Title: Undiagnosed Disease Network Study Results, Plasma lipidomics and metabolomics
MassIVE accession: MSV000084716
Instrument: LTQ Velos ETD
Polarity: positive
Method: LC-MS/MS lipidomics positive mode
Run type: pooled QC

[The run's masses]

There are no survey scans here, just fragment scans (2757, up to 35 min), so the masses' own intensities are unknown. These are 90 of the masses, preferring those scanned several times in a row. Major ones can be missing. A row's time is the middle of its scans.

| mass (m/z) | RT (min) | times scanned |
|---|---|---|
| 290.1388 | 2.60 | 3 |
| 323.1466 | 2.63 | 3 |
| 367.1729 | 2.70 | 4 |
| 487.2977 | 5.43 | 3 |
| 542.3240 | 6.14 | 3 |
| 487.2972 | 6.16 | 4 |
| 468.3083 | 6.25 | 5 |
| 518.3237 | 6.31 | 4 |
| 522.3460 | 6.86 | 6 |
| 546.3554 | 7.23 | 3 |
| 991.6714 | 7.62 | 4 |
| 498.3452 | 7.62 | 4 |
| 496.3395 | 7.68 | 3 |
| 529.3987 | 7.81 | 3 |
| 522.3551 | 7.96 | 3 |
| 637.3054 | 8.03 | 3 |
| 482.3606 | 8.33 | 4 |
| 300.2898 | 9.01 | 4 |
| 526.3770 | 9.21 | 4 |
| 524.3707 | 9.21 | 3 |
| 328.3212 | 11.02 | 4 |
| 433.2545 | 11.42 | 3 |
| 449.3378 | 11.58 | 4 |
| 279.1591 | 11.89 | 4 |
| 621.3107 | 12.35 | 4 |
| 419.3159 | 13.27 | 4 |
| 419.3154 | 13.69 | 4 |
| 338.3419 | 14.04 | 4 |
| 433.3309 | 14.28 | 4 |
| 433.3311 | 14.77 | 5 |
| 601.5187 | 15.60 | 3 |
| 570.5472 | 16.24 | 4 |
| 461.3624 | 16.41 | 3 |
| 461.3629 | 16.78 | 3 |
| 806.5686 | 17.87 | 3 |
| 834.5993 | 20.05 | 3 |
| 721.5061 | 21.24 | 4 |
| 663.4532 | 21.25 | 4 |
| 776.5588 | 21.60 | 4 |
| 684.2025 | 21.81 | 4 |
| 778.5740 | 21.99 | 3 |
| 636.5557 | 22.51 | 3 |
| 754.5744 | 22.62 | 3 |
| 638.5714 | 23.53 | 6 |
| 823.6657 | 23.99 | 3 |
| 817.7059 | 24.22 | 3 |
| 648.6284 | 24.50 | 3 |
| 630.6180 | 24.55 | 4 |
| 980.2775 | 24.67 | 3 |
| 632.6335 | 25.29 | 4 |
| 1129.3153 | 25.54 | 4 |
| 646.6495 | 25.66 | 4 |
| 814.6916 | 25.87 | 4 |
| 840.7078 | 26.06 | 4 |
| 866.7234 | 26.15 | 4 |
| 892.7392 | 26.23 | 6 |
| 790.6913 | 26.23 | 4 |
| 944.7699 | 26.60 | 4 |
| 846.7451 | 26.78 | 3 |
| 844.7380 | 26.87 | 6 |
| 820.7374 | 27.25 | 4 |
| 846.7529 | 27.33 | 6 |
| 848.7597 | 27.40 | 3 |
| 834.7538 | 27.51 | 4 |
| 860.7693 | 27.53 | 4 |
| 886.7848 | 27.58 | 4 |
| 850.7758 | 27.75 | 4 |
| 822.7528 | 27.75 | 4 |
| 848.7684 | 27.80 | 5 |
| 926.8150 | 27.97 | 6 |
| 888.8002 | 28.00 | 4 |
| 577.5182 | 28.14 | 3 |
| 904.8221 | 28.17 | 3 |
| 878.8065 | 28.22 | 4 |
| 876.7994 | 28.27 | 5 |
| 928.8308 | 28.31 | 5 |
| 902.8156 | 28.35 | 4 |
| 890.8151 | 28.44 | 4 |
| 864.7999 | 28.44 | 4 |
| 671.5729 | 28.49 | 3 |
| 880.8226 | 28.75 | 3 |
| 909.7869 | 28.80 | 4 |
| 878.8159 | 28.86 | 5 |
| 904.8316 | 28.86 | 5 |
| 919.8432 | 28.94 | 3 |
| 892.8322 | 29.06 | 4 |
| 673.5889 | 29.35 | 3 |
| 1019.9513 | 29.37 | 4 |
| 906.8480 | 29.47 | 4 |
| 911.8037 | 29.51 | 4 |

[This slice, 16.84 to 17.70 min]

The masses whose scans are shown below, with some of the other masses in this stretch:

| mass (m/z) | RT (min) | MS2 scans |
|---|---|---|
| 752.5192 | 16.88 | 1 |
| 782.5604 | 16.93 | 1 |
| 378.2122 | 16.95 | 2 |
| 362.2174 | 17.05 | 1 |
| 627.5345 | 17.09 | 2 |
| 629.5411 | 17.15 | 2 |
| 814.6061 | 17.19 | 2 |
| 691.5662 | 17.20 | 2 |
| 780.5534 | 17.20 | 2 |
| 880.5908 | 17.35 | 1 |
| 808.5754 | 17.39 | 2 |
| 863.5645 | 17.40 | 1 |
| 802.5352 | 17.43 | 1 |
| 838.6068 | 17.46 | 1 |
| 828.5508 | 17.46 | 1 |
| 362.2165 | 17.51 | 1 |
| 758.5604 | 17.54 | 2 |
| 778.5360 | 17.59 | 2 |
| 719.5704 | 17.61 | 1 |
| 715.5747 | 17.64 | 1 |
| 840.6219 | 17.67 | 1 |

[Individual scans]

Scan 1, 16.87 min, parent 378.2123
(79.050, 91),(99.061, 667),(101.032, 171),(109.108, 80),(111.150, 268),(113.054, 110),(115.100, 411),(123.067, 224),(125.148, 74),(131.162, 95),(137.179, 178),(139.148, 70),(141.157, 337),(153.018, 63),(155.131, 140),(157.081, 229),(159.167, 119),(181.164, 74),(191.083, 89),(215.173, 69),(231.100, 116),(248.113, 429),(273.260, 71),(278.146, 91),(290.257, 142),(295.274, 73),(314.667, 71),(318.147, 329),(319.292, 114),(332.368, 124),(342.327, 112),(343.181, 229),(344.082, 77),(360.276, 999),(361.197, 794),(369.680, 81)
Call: Fragments with one fitting formula: 139.148 C10H19+, 123.067 C5H7N4+. No formula scored well. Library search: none.

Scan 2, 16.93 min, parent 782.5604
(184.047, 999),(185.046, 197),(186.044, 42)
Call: Best ion formula, uncertain: C44H79NO8P+. The selected precursor is its M+2 isotope peak.

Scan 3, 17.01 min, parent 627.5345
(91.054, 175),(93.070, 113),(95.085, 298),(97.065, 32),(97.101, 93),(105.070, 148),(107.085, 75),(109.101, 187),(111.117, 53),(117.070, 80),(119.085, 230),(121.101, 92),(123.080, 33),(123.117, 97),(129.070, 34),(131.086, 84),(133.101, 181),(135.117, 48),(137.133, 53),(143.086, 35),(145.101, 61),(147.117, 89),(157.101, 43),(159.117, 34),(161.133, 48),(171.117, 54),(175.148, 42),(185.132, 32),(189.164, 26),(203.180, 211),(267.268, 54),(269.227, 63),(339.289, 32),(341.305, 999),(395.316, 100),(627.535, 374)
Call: Best ion formula, uncertain: C41H71O4+.
Peaks:
627.535 = precursor
395.316 = C24H43O4+
341.305 = C21H41O3+
269.227 = C20H29+
267.268 = C18H35O+
203.180 = C15H23+
175.148 = C13H19+
171.117 = C13H15+
161.133 = C12H17+
157.101 = C12H13+
147.117 = C11H15+
145.101 = C11H13+
137.133 = C10H17+
135.117 = C10H15+
133.101 = C10H13+
131.086 = C10H11+
123.117 = C9H15+
121.101 = C9H13+
119.085 = C9H11+
117.070 = C9H9+
111.117 = C8H15+
109.101 = C8H13+
107.085 = C8H11+
105.070 = C8H9+
97.101 = C7H13+
95.085 = C7H11+
93.070 = C7H9+
91.054 = C7H7+

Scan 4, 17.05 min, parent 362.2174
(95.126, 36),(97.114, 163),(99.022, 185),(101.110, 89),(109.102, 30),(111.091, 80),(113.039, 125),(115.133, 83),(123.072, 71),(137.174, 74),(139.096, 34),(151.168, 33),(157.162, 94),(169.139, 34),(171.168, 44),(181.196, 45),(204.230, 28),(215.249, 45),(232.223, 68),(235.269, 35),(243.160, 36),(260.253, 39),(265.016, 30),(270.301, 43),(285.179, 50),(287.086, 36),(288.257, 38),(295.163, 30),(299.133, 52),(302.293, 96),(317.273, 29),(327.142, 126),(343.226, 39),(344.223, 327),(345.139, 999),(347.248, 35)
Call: Best ion formula, uncertain: C17H32NO7+. A better scan would help confirm this.

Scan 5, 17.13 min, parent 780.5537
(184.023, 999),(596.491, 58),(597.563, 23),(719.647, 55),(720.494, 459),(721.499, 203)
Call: Best ion formula, uncertain: C44H79NO8P+. A better scan would help confirm this.

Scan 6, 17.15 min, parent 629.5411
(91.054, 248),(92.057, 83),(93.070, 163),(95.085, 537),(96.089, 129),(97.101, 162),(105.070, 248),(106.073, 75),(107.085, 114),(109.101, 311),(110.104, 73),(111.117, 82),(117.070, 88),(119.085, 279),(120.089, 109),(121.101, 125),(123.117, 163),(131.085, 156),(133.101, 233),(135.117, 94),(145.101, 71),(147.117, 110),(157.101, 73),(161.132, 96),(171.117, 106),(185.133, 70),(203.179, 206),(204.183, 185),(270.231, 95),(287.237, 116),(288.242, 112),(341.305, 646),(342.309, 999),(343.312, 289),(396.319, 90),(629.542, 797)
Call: Best ion formula, uncertain: C41H71O4+. (p = 0.84) Likely class: Glycerolipids. The selected precursor is its M+2 isotope peak.

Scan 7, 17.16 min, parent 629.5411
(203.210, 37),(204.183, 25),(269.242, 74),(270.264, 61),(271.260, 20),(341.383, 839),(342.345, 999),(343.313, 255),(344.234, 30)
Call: Best ion formula, uncertain: C41H71O4+. The selected precursor is its M+2 isotope peak.

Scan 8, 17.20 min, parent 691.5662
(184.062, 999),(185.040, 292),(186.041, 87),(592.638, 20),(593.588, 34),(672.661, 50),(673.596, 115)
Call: Likely inorganic or metal-containing ion. A better scan would help confirm this. (p = 0.61)

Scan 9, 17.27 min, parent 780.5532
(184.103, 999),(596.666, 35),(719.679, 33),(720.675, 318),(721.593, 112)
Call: Best ion formula, uncertain: C44H79NO8P+.

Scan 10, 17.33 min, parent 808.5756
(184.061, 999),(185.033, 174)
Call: A weak lead: PC 38:6, C46H80NO8P, [M+H]+. The selected precursor is its M+2 isotope peak. (p = 0.55)

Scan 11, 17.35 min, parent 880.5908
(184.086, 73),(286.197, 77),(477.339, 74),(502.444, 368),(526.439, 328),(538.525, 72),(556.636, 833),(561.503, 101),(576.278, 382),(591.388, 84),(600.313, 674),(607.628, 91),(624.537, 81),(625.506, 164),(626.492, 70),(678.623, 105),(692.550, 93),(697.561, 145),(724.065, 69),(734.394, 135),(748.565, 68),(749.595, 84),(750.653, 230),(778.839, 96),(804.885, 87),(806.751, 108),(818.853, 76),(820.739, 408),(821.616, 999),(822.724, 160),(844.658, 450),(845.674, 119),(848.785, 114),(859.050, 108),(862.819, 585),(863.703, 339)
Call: Best ion formula, uncertain: C45H87NO13P+. A better scan would help confirm this.

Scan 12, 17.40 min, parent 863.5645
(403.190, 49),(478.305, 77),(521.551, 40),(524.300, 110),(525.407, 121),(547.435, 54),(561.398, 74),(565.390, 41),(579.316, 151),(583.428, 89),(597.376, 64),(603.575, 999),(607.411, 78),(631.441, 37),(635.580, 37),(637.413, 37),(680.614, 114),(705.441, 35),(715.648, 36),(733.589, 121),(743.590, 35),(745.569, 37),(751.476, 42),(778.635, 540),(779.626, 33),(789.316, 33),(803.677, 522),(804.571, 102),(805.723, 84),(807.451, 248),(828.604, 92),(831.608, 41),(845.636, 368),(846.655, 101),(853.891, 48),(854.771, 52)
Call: Best ion formula, uncertain: C45H84O13P+. A better scan would help confirm this.

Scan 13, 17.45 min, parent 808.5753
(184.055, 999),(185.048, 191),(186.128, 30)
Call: Best ion formula, uncertain: C46H81NO8P+. The selected precursor is its M+2 isotope peak.

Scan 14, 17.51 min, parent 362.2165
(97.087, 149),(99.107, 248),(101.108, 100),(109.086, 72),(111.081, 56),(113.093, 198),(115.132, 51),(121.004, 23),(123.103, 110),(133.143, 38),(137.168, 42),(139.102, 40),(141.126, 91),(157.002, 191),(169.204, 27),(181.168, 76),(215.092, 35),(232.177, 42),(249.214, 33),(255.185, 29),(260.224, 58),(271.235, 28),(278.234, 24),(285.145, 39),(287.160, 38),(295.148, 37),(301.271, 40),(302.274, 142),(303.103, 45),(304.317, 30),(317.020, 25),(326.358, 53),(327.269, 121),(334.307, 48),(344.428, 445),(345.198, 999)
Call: The ion is C17H32NO7+. A better scan would help confirm this.

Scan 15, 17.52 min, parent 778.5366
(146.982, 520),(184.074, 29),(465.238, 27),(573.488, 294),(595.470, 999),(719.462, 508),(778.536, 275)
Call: Best ion formula, uncertain: C42H78NNaO8P+. (p = 0.51). Likely class: Glycerophospholipids.
Peaks:
778.536 = precursor
719.462 = C39H69NaO8P+ loss of C3H9N
573.488 = C37H65O4+
146.982 = C2H5NaO4P+

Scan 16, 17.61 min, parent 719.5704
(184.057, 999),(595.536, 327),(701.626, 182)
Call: Best ion formula, uncertain: C39H80N2O7P+. A better scan would help confirm this.

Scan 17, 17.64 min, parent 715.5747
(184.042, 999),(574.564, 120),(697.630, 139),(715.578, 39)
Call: The ion is C40H80N2O6P+. A better scan would help confirm this.

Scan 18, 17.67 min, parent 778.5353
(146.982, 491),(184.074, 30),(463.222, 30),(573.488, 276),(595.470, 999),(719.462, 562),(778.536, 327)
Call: Best ion formula, uncertain: C42H78NNaO8P+. (p = 0.51). Likely class: Glycerophospholipids.
Peaks:
778.536 = precursor
719.462 = C39H69NaO8P+ loss of C3H9N
573.488 = C37H65O4+
146.982 = C2H5NaO4P+

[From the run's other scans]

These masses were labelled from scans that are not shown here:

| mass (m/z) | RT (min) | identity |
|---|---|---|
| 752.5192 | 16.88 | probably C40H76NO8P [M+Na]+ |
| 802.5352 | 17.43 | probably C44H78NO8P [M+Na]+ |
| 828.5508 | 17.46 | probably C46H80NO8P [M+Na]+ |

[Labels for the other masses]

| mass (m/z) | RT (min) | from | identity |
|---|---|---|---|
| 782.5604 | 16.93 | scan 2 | perhaps an isotope peak of C44H79NO8P+ |
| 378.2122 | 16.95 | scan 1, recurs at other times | unknown (perhaps background, or a peak's tail) |
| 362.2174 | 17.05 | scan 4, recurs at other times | tentatively C17H32NO7+ (perhaps background, or a peak's tail) |
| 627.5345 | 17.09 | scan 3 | tentatively C41H71O4+ |
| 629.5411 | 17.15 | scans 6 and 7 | perhaps an isotope peak of C41H71O4+ |
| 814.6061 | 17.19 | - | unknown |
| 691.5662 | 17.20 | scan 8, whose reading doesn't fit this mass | unknown |
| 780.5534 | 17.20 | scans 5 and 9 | tentatively C44H79NO8P+ |
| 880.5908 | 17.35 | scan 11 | tentatively C45H87NO13P+ |
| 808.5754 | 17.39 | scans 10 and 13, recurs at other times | perhaps an isotope peak of C46H81NO8P+ (perhaps background, or a peak's tail) |
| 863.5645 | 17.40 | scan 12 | tentatively C45H84O13P+ |
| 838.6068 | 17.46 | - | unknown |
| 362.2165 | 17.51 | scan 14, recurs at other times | probably C17H32NO7+ (perhaps background, or a peak's tail) |
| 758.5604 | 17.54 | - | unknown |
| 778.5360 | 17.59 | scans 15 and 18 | tentatively C42H78NNaO8P+ |
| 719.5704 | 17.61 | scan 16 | tentatively C39H80N2O7P+ |
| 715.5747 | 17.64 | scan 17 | probably C40H80N2O6P+ |
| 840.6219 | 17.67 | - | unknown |